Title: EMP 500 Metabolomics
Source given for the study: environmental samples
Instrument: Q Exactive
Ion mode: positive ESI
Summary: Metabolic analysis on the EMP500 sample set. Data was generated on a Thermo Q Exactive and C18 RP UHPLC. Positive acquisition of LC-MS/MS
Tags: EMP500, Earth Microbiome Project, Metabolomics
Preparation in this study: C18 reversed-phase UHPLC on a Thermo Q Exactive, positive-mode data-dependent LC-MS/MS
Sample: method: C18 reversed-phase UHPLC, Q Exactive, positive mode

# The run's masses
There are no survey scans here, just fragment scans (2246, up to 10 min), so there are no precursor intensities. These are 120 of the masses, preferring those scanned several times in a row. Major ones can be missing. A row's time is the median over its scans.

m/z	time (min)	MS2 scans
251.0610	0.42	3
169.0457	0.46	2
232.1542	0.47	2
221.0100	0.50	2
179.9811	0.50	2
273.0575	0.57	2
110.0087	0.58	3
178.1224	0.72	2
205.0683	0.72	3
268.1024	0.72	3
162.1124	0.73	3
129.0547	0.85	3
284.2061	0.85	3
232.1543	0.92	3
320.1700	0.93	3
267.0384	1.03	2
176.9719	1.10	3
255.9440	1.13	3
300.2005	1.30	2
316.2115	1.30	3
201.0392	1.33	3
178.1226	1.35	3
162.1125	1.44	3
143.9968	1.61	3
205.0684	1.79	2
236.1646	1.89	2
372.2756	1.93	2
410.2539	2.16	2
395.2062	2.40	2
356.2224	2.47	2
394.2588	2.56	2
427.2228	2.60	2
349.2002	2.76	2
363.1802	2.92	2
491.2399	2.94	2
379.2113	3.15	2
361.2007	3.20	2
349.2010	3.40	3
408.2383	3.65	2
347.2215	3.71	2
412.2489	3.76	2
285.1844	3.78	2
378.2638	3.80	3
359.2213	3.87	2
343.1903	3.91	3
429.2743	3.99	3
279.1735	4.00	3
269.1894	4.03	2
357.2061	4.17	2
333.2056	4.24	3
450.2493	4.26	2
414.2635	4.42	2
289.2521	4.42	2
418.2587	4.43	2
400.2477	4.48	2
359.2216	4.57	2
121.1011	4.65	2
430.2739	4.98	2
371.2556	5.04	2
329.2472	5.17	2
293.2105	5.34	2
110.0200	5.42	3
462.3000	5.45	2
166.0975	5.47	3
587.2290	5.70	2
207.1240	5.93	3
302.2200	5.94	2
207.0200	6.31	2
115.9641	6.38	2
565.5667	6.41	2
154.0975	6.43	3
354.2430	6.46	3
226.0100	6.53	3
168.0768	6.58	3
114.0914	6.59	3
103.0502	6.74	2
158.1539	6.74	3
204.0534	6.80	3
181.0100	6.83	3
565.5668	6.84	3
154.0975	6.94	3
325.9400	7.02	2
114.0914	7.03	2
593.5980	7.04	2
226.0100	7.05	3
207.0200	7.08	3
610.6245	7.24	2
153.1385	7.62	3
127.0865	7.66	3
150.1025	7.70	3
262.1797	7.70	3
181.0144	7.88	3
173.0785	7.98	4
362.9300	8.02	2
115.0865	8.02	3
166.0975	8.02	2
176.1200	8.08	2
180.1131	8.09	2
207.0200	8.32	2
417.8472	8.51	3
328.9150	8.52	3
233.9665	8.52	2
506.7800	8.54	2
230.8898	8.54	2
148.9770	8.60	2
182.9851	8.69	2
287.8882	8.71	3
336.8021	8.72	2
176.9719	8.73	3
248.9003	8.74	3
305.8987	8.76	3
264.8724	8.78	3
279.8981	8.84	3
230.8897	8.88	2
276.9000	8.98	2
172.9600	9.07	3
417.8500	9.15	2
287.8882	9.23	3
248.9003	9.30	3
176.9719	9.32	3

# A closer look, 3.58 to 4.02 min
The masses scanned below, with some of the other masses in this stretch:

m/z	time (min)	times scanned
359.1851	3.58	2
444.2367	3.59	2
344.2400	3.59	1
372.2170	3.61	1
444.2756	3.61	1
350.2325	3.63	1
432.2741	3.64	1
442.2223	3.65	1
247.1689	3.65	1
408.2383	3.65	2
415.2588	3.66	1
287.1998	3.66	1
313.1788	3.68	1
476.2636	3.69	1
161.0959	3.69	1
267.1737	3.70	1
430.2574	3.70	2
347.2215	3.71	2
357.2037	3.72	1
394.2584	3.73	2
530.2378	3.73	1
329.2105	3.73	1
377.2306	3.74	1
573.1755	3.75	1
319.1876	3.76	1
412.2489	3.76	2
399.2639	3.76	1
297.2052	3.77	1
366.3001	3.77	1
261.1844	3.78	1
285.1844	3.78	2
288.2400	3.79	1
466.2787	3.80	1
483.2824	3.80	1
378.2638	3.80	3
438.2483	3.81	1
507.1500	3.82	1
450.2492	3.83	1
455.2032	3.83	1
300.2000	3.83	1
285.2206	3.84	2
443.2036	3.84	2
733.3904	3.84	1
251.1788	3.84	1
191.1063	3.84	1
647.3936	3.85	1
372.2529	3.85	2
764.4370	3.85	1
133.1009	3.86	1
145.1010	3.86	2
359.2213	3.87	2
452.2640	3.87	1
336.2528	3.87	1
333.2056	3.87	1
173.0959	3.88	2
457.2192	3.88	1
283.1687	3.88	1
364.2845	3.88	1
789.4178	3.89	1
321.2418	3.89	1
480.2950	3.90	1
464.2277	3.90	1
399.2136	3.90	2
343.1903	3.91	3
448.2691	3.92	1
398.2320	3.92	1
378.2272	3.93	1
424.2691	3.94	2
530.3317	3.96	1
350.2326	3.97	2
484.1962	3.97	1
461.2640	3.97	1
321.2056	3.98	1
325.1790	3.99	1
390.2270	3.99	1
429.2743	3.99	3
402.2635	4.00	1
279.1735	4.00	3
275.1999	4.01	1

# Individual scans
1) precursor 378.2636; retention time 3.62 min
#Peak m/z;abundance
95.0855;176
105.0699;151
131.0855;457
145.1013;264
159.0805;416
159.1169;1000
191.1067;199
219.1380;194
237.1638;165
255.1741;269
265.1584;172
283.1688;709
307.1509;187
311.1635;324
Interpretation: Ion C22H36NO4+, likely [M+NH4]+ of C22H32O4; structure open. Estimated probability 0.93.
Fragment ions: 283.1688 = C19H23O2+; 265.1584 = C19H21O+; 219.1380 = C14H19O2+ (C8H17NO2 lost); 191.1067 = C12H15O2+ (C10H21NO2 lost); 159.1169 = C12H15+; 159.0805 = C11H11O+; 105.0699 = C8H9+; 95.0855 = C7H11+

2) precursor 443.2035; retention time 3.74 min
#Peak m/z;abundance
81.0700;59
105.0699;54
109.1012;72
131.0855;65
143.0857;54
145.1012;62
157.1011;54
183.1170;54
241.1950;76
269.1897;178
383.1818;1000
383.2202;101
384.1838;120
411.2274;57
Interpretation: Neutral losses: C2H4O2 to 383.1818. Candidate ion formulas, none certain: C18H36O10P+, score 0.53; C23H32NaO7+, score 0.18. If right, neutral C18H35O10P, [M+H]+. Under C18H36O10P+: assigned ions: 383.1818 C16H32O8P+, 241.1950 C18H25+, 183.1170 C14H15+, 157.1011 C12H13+, 143.0857 C11H11+, 109.1012 C8H13+, 105.0699 C8H9+, 81.0700 C6H9+.

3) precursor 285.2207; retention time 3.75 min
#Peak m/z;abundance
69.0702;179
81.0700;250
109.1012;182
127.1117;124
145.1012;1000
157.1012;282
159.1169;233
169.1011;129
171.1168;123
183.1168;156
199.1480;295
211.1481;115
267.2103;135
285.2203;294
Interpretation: Composition C20H29O+; not identified further. Estimated probability 1.00.
Fragment ions: 285.2203 = precursor; 267.2103 = C20H27+ (H2O lost); 211.1481 = C16H19+ (C4H10O lost); 199.1480 = C15H19+ (C5H10O lost); 183.1168 = C14H15+ (C6H14O lost); 171.1168 = C13H15+ (C7H14O lost); 169.1011 = C13H13+ (C7H16O lost); 159.1169 = C12H15+ (C8H14O lost); 157.1012 = C12H13+ (C8H16O lost); 127.1117 = C8H15O+ (C12H14 lost); 109.1012 = C8H13+ (C12H16O lost); 81.0700 = C6H9+; 69.0702 = C5H9+

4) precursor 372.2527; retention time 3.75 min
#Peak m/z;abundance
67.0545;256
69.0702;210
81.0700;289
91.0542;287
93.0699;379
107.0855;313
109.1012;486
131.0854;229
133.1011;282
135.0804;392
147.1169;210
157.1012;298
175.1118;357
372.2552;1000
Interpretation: Ion C23H34NO3+, likely [M+H]+ of C23H33NO3; structure open. Estimated probability 0.84.
Fragment ions: 372.2552 = precursor; 175.1118 = C12H15O+ (C11H19NO2 lost); 157.1012 = C12H13+; 147.1169 = C11H15+; 135.0804 = C9H11O+; 133.1011 = C10H13+; 109.1012 = C8H13+; 107.0855 = C8H11+; 93.0699 = C7H9+; 91.0542 = C7H7+; 81.0700 = C6H9+; 69.0702 = C5H9+; 67.0545 = C5H7+

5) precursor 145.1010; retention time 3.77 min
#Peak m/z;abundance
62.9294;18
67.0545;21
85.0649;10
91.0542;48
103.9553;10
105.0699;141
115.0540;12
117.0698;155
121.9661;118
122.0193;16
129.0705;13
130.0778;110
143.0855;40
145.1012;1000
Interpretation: Composition C11H13+; not identified further. Estimated probability 1.00.
Fragment ions: 130.0778 = C10H10+•; 129.0705 = C10H9+ (CH4 lost); 117.0698 = C9H9+ (C2H4 lost); 115.0540 = C9H7+ (C2H6 lost); 105.0699 = C8H9+ (C3H4 lost); 91.0542 = C7H7+ (C4H6 lost); 67.0545 = C5H7+ (C6H6 lost)

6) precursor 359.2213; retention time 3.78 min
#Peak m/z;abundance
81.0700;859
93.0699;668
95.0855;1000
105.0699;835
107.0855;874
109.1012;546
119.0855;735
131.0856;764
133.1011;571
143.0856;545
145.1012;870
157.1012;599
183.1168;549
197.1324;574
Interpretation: Composition C22H31O4+; not identified further. Estimated probability 1.00.
Fragment ions: 197.1324 = C15H17+ (C7H14O4 lost); 183.1168 = C14H15+ (C8H16O4 lost); 157.1012 = C12H13+; 143.0856 = C11H11+; 133.1011 = C10H13+; 119.0855 = C9H11+; 109.1012 = C8H13+; 107.0855 = C8H11+; 105.0699 = C8H9+; 95.0855 = C7H11+; 93.0699 = C7H9+; 81.0700 = C6H9+

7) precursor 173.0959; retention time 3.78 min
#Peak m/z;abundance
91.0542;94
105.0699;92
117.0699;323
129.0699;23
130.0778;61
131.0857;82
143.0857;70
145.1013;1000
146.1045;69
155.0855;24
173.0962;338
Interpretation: Composition C12H13O+; not identified further. Estimated probability 1.00.
Fragment ions: 173.0962 = precursor; 143.0857 = C11H11+ (CH2O lost); 117.0699 = C9H9+ (C3H4O lost); 105.0699 = C8H9+ (C4H4O lost); 91.0542 = C7H7+ (C5H6O lost)

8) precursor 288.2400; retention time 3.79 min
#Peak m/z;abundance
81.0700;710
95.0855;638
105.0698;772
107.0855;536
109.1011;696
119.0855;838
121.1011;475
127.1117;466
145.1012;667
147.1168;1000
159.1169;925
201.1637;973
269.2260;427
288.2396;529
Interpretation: Small ions: 121.1011 C9H13+, 109.1011 C8H13+, 107.0855 C8H11+, 95.0855 C7H11+, 81.0700 C6H9+.

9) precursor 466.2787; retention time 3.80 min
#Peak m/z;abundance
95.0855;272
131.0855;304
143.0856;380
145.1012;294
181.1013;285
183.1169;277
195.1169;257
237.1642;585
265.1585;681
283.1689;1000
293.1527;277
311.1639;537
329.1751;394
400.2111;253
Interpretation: Best ion formula, uncertain: C25H40NO7+. Estimated probability 0.59.
Fragment ions: 400.2111 = C23H30NO5+; 237.1642 = C18H21+; 195.1169 = C15H15+; 183.1169 = C14H15+; 181.1013 = C14H13+; 143.0856 = C11H11+; 95.0855 = C7H11+

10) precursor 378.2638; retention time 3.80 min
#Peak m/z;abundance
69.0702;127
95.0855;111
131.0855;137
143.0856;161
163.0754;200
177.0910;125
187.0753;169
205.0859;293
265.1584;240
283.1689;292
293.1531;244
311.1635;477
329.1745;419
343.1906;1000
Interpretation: Ion C22H36NO4+, likely [M+NH4]+ of C22H32O4; structure open. Estimated probability 0.77.
Fragment ions: 283.1689 = C19H23O2+; 265.1584 = C19H21O+; 205.0859 = C12H13O3+ (C10H23NO lost); 187.0753 = C12H11O2+; 177.0910 = C11H13O2+; 163.0754 = C10H11O2+; 143.0856 = C11H11+; 95.0855 = C7H11+; 69.0702 = C5H9+
Chance of each structure for C22H32O4 [M+NH4]+: Iloprost, CC#CCC(C)C(O)C=CC1C(O)CC2CC(=CCCCC(=O)O)CC21 0.14; something else 0.86

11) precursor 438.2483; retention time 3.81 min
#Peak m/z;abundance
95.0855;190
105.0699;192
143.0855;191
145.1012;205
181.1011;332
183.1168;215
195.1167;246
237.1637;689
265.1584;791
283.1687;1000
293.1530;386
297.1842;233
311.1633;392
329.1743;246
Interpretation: Ion C23H36NO7+, likely [M+NH4]+ of C23H32O7; structure open. Estimated probability 1.00.
Fragment ions: 329.1743 = C20H25O4+; 311.1633 = C20H23O3+; 297.1842 = C20H25O2+; 293.1530 = C20H21O2+; 237.1637 = C18H21+; 195.1167 = C15H15+; 183.1168 = C14H15+; 181.1011 = C14H13+; 143.0855 = C11H11+; 105.0699 = C8H9+; 95.0855 = C7H11+

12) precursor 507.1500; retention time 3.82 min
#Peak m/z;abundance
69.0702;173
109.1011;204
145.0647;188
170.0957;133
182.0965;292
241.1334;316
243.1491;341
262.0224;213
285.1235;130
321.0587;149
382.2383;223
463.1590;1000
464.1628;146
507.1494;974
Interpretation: Small ions: 170.0957 C12H12N+, 109.1011 C8H13+, 69.0702 C5H9+.

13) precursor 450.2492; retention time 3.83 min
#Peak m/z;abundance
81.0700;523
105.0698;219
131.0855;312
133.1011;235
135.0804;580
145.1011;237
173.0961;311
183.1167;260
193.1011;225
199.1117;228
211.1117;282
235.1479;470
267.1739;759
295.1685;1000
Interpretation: Ion C24H36NO7+, likely [M+NH4]+ of C24H32O7; structure open. Estimated probability 1.00. Class: Prenol lipids.
Fragment ions: 267.1739 = C19H23O+ (C5H13NO6 lost); 235.1479 = C18H19+; 211.1117 = C15H15O+; 199.1117 = C14H15O+; 193.1011 = C15H13+; 183.1167 = C14H15+; 173.0961 = C12H13O+; 135.0804 = C9H11O+; 133.1011 = C10H13+; 105.0698 = C8H9+; 81.0700 = C6H9+

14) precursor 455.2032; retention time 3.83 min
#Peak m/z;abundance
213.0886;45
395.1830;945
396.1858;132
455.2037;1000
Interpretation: Appears at about the same time as scan 13, and the two masses fit one molecule, C24H32O7, as [M+NH4]+ there and [M+Na]+ here. The ion is then C24H32NaO7+.
Fragment ions: 455.2037 = precursor; 395.1830 = C22H28NaO5+ (C2H4O2 lost); 213.0886 = C12H14NaO2+

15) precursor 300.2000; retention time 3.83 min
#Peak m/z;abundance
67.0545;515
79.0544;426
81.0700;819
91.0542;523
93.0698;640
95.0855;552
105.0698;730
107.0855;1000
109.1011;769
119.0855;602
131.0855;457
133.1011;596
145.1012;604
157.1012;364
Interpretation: Best ion formula, uncertain: C12H30NO7+. A better scan would help confirm this. Estimated probability 0.76.
Fragment ions: 157.1012 = C12H13+; 133.1011 = C10H13+; 119.0855 = C9H11+; 109.1011 = C8H13+; 107.0855 = C8H11+; 105.0698 = C8H9+; 95.0855 = C7H11+; 93.0698 = C7H9+; 91.0542 = C7H7+; 81.0700 = C6H9+; 79.0544 = C6H7+; 67.0545 = C5H7+
Chance of each structure for C12H26O7 [M+NH4]+: Hexaethylene glycol, OCCOCCOCCOCCOCCOCCO 0.18; something else 0.82

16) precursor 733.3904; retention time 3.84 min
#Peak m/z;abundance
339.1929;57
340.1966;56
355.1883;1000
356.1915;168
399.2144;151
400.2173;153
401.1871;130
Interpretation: Best ion formula, uncertain: C41H58NaO10+. Estimated probability 0.70. Class: Prenol lipids.
Fragment ions: 399.2144 = C22H32NaO5+; 355.1883 = C20H28NaO4+; 339.1929 = C20H28NaO3+
Chance of each structure for C41H58O10 [M+Na]+: COC(=O)C=C1CCC2C(C1C)C(O)C(=O)C1C(C)C(OC(=O)C=C3CCC4C(C3C)C(O)C(=O)C3C(C)(C(=O)OC)CCCC43C)CCC21C 0.34; something else 0.66

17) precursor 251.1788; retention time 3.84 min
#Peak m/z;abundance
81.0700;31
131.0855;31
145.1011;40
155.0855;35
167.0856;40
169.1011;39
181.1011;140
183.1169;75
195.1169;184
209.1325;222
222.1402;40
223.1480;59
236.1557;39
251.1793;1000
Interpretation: Composition C19H23+; not identified further. Estimated probability 0.94.
Fragment ions: 251.1793 = precursor; 236.1557 = C18H20+•; 223.1480 = C17H19+ (C2H4 lost); 222.1402 = C17H18+•; 209.1325 = C16H17+ (C3H6 lost); 195.1169 = C15H15+ (C4H8 lost); 183.1169 = C14H15+ (C5H8 lost); 181.1011 = C14H13+ (C5H10 lost); 169.1011 = C13H13+ (C6H10 lost); 167.0856 = C13H11+ (C6H12 lost); 155.0855 = C12H11+ (C7H12 lost); 81.0700 = C6H9+ (C13H14 lost)

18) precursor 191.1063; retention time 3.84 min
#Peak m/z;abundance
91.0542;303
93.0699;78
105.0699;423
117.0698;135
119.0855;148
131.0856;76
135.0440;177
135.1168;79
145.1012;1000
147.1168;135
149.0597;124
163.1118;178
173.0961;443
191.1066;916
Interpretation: [M+H]+ of C12H14O2; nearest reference CCC=Cc1oc(O)c2c1CCC=C2, or a close isomer.
Fragment ions: 191.1066 = precursor; 173.0961 = C12H13O+ (H2O lost); 163.1118 = C11H15O+ (CO lost); 149.0597 = C9H9O2+ (C3H6 lost); 135.1168 = C10H15+ (C2O2 lost); 135.0440 = C8H7O2+ (C4H8 lost); 119.0855 = C9H11+ (C3H4O2 lost); 117.0698 = C9H9+ (C3H6O2 lost); 105.0699 = C8H9+ (C4H6O2 lost); 93.0699 = C7H9+ (C5H6O2 lost); 91.0542 = C7H7+ (C5H8O2 lost)

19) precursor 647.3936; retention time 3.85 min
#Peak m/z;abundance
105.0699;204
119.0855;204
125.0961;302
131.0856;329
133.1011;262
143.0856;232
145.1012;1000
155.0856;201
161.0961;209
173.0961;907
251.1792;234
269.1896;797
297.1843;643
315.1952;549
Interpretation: Candidate ion formulas, none certain: C40H55O7+, score 0.73. If right, neutral C40H54O7, [M+H]+. Under C40H55O7+: peaks explained: 315.1952 C20H27O3+, 297.1843 C20H25O2+, 269.1896 C19H25O+, 251.1792 C19H23+, 173.0961 C12H13O+, 161.0961 C11H13O+, 155.0856 C12H11+, 143.0856 C11H11+, 133.1011 C10H13+, 125.0961 C8H13O+, 119.0855 C9H11+, 105.0699 C8H9+.

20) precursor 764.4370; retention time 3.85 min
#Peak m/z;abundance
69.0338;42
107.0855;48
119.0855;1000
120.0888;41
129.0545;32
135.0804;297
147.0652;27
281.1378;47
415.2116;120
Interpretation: Small ions: 135.0804 C9H11O+, 119.0855 C9H11+.

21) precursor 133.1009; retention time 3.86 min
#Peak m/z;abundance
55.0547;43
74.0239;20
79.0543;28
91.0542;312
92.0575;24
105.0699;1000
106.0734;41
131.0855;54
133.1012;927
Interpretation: Composition C10H13+; not identified further. Estimated probability 1.00.
Fragment ions: 133.1012 = precursor; 105.0699 = C8H9+ (C2H4 lost); 91.0542 = C7H7+ (C3H6 lost); 55.0547 = C4H7+ (C6H6 lost)

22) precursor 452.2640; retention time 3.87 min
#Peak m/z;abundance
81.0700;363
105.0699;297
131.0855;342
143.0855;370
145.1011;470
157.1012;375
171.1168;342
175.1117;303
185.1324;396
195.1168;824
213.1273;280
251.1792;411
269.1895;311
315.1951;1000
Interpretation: Ion C24H38NO7+, likely [M+NH4]+ of C24H34O7; structure open. Estimated probability 1.00.
Fragment ions: 315.1951 = C20H27O3+ (C4H11NO4 lost); 269.1895 = C19H25O+ (C5H13NO6 lost); 213.1273 = C15H17O+; 195.1168 = C15H15+; 185.1324 = C14H17+; 175.1117 = C12H15O+; 171.1168 = C13H15+; 157.1012 = C12H13+; 143.0855 = C11H11+; 105.0699 = C8H9+; 81.0700 = C6H9+

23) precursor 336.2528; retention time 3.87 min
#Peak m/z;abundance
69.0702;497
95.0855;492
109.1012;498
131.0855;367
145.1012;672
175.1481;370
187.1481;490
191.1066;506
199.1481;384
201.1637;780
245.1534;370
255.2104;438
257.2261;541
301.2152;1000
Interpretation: Ion C20H34NO3+, likely [M+NH4]+ of C20H30O3; structure open. Estimated probability 0.99.
Fragment ions: 301.2152 = C20H29O2+ (H2O + NH3 lost); 257.2261 = C19H29+ (CH5NO3 lost); 255.2104 = C19H27+; 201.1637 = C15H21+ (C5H13NO3 lost); 191.1066 = C12H15O2+ (C8H19NO lost); 187.1481 = C14H19+ (C6H15NO3 lost); 175.1481 = C13H19+ (C7H15NO3 lost); 109.1012 = C8H13+; 95.0855 = C7H11+; 69.0702 = C5H9+

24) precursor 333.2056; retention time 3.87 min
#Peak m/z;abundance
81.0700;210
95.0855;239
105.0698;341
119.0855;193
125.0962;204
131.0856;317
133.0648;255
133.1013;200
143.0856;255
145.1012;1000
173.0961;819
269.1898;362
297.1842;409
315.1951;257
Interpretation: Composition C20H29O4+; not identified further. Estimated probability 1.00.
Fragment ions: 315.1951 = C20H27O3+ (H2O lost); 297.1842 = C20H25O2+ (2 H2O lost); 269.1898 = C19H25O+ (CH2O2 + H2O lost); 173.0961 = C12H13O+ (C8H16O3 lost); 143.0856 = C11H11+ (C9H18O4 lost); 133.1013 = C10H13+; 133.0648 = C9H9O+; 125.0962 = C8H13O+; 119.0855 = C9H11+; 105.0698 = C8H9+; 95.0855 = C7H11+; 81.0700 = C6H9+

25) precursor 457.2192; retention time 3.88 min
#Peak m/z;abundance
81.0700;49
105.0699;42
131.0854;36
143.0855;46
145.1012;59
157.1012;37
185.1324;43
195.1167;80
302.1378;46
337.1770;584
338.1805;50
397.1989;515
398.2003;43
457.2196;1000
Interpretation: Appears at about the same time as scan 22, and together they fit one molecule, C24H34O7, as [M+NH4]+ there and [M+Na]+ here. So this ion is probably C24H34NaO7+.
Fragment ions: 457.2196 = precursor; 397.1989 = C22H30NaO5+ (C2H4O2 lost); 337.1770 = C20H26NaO3+ (C4H8O4 lost); 195.1167 = C15H15+; 185.1324 = C14H17+; 157.1012 = C12H13+; 143.0855 = C11H11+; 105.0699 = C8H9+; 81.0700 = C6H9+

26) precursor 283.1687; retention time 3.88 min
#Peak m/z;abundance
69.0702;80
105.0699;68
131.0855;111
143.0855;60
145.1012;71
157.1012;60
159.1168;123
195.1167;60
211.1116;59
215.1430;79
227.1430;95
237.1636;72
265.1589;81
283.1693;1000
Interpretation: Composition C19H23O2+; not identified further. Estimated probability 0.98.
Fragment ions: 283.1693 = precursor; 265.1589 = C19H21O+ (H2O lost); 237.1636 = C18H21+ (CH2O2 lost); 227.1430 = C16H19O+ (C3H4O lost); 215.1430 = C15H19O+ (C4H4O lost); 211.1116 = C15H15O+ (C4H8O lost); 195.1167 = C15H15+ (C4H8O2 lost); 159.1168 = C12H15+ (C7H8O2 lost); 157.1012 = C12H13+ (C7H10O2 lost); 143.0855 = C11H11+ (C8H12O2 lost); 105.0699 = C8H9+ (C11H14O2 lost); 69.0702 = C5H9+

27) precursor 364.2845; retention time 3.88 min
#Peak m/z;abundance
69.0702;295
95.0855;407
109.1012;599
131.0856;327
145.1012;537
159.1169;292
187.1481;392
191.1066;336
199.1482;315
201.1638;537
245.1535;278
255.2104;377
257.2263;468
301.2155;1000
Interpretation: Best ion formula, uncertain: C22H38NO3+. Estimated probability 0.83.
Fragment ions: 301.2155 = C20H29O2+; 257.2263 = C19H29+ (C3H9NO3 lost); 255.2104 = C19H27+; 201.1638 = C15H21+ (C7H17NO3 lost); 199.1482 = C15H19+; 191.1066 = C12H15O2+ (C10H23NO lost); 187.1481 = C14H19+ (C8H19NO3 lost); 159.1169 = C12H15+; 109.1012 = C8H13+; 95.0855 = C7H11+; 69.0702 = C5H9+

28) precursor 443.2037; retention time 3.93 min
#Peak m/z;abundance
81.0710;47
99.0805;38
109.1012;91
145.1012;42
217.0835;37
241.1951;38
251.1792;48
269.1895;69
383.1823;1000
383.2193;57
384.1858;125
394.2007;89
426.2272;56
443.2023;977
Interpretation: Elutes with scan 11, and the two masses fit one molecule, C23H32O7, as [M+NH4]+ there and [M+Na]+ here. That would make the ion C23H32NaO7+.
Fragment ions: 443.2023 = precursor; 383.1823 = C21H28NaO5+ (C2H4O2 lost); 269.1895 = C19H25O+ (C4H7NaO6 lost); 251.1792 = C19H23+ (C4H9NaO7 lost); 109.1012 = C8H13+

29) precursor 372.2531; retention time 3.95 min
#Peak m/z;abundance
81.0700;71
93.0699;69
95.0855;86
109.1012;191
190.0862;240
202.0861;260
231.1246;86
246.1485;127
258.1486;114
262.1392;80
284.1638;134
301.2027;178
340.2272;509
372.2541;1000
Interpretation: Ion C23H34NO3+, likely [M+H]+ of C23H33NO3; structure open. Estimated probability 0.93.
Fragment ions: 372.2541 = precursor; 340.2272 = C22H30NO2+ (CH4O lost); 301.2027 = C19H27NO2+•; 284.1638 = C18H22NO2+ (C5H12O lost); 258.1486 = C16H20NO2+ (C7H14O lost); 246.1485 = C15H20NO2+ (C8H14O lost); 231.1246 = C14H17NO2+•; 202.0861 = C12H12NO2+ (C11H22O lost); 190.0862 = C11H12NO2+ (C12H22O lost); 109.1012 = C8H13+; 95.0855 = C7H11+; 93.0699 = C7H9+; 81.0700 = C6H9+

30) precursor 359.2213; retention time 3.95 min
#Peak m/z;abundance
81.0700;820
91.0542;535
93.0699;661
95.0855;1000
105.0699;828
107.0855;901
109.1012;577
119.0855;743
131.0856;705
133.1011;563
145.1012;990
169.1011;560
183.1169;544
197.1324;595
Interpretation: Composition C22H31O4+; not identified further. Estimated probability 1.00.
Fragment ions: 197.1324 = C15H17+ (C7H14O4 lost); 183.1169 = C14H15+ (C8H16O4 lost); 169.1011 = C13H13+ (C9H18O4 lost); 133.1011 = C10H13+; 119.0855 = C9H11+; 109.1012 = C8H13+; 107.0855 = C8H11+; 105.0699 = C8H9+; 95.0855 = C7H11+; 93.0699 = C7H9+; 91.0542 = C7H7+; 81.0700 = C6H9+

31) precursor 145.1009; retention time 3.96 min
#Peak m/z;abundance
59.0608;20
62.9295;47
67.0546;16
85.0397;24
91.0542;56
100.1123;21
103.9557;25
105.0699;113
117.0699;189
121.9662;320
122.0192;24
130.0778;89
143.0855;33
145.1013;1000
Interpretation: Composition C11H13+; not identified further. Estimated probability 1.00.
Fragment ions: 130.0778 = C10H10+•; 117.0699 = C9H9+ (C2H4 lost); 105.0699 = C8H9+ (C3H4 lost); 91.0542 = C7H7+ (C4H6 lost); 67.0546 = C5H7+ (C6H6 lost)

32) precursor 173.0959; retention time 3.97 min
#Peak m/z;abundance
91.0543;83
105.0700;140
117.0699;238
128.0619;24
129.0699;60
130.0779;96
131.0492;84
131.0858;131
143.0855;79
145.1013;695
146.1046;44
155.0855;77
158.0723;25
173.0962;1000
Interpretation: Comes out with scan 18, and together they fit one molecule, C12H14O2, as [M+H]+ there and [M+H-H2O]+ here. The ion is then C12H13O+.
Fragment ions: 173.0962 = precursor; 155.0855 = C12H11+ (H2O lost); 143.0855 = C11H11+ (CH2O lost); 131.0492 = C9H7O+ (C3H6 lost); 130.0779 = C10H10+•; 129.0699 = C10H9+ (C2H4O lost); 117.0699 = C9H9+ (C3H4O lost); 105.0700 = C8H9+ (C4H4O lost); 91.0543 = C7H7+ (C5H6O lost)

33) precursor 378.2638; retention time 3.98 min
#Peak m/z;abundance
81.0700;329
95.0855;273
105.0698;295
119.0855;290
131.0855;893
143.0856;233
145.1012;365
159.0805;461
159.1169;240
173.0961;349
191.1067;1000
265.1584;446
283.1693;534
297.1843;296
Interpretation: Ion C22H36NO4+, likely [M+NH4]+ of C22H32O4; structure open. Estimated probability 0.95.
Fragment ions: 297.1843 = C20H25O2+; 283.1693 = C19H23O2+; 265.1584 = C19H21O+; 191.1067 = C12H15O2+ (C10H21NO2 lost); 173.0961 = C12H13O+; 159.1169 = C12H15+; 159.0805 = C11H11O+; 143.0856 = C11H11+; 119.0855 = C9H11+; 105.0698 = C8H9+; 95.0855 = C7H11+; 81.0700 = C6H9+

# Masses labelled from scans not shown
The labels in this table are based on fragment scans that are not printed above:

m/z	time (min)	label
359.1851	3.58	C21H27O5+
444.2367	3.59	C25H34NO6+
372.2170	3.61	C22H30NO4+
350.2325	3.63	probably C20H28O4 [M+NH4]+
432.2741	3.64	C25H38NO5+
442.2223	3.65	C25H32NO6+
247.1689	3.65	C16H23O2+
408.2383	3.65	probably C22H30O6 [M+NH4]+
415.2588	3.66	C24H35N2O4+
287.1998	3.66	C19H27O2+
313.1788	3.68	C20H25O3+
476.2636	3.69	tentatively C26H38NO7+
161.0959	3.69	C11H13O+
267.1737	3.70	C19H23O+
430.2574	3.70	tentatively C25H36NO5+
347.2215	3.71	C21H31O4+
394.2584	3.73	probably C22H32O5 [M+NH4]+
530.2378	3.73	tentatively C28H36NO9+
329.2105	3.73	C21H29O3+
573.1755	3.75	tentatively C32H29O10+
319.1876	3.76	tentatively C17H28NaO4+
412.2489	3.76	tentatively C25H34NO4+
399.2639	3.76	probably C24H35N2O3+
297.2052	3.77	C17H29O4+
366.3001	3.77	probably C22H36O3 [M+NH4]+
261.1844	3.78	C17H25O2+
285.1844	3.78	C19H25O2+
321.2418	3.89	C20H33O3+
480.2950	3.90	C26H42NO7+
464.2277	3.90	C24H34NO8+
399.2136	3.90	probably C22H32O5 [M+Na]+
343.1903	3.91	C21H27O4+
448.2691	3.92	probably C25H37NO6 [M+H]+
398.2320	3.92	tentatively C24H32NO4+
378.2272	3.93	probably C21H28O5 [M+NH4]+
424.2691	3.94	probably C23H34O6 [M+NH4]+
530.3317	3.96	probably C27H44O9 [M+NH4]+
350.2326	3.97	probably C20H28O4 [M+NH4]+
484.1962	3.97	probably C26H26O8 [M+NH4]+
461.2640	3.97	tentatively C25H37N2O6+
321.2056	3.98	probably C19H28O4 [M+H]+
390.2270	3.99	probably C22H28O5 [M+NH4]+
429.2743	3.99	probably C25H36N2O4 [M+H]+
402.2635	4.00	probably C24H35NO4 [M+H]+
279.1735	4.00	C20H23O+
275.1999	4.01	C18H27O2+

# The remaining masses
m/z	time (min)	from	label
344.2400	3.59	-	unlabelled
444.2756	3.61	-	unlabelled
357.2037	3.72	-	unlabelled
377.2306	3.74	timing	probably [M+H]+ of the molecule that gives 394.2584 (C22H32O5)
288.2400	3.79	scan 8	unlabelled
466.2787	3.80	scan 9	tentatively C25H40NO7+
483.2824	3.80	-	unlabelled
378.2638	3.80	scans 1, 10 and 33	probably C22H32O4 [M+NH4]+
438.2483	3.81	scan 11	probably C23H32O7 [M+NH4]+
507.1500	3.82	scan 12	unlabelled
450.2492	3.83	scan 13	probably C24H32O7 [M+NH4]+
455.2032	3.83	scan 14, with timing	probably [M+Na]+ of the molecule that gives 450.2492 (C24H32O7)
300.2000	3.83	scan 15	tentatively C12H30NO7+
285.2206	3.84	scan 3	C20H29O+
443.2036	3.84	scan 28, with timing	probably [M+Na]+ of the molecule that gives 438.2483 (C23H32O7)
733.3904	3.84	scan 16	tentatively C41H58NaO10+
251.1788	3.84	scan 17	C19H23+
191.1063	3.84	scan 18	tentatively CCC=Cc1oc(O)c2c1CCC=C2 or an isomer, C12H14O2 [M+H]+
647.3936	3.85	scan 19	unlabelled
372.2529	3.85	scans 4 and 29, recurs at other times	probably C23H33NO3 [M+H]+ (perhaps background, or a peak's tail)
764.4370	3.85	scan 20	unlabelled
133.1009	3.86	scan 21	C10H13+
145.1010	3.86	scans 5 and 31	C11H13+
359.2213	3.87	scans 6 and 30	C22H31O4+
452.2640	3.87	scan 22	probably C24H34O7 [M+NH4]+
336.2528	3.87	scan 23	probably C20H30O3 [M+NH4]+
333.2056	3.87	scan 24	C20H29O4+
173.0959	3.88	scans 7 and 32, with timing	probably [M+H-H2O]+ of the molecule that gives 191.1063 (tentatively CCC=Cc1oc(O)c2c1CCC=C2 or an isomer)
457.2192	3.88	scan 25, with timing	probably [M+Na]+ of the molecule that gives 452.2640 (C24H34O7)
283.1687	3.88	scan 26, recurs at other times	C19H23O2+ (perhaps background, or a peak's tail)
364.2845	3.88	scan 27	tentatively C22H38NO3+
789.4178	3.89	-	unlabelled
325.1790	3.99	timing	probably [M+H-2H2O]+ of the molecule that gives 378.2272 (C21H28O5)

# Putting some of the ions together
- At 3.73 min, 2 masses probably come from one molecule, C22H32O5: 394.2584 [M+NH4]+ and 377.2306 [M+H]+.
- At 3.81 min, 2 masses probably come from one molecule, C23H32O7: 438.2483 [M+NH4]+ and 443.2036 [M+Na]+.
- At 3.83 min, 2 masses probably come from one molecule, C24H32O7: 450.2492 [M+NH4]+ and 455.2032 [M+Na]+.
- At 3.84 min, 2 masses probably come from one molecule, tentatively CCC=Cc1oc(O)c2c1CCC=C2 or an isomer (C12H14O2): 191.1063 [M+H]+ and 173.0959 [M+H-H2O]+.
- At 3.87 min, 2 masses probably come from one molecule, C24H34O7: 452.2640 [M+NH4]+ and 457.2192 [M+Na]+.
- At 3.93 min, 2 masses probably come from one molecule, C21H28O5: 378.2272 [M+NH4]+ and 325.1790 [M+H-2H2O]+.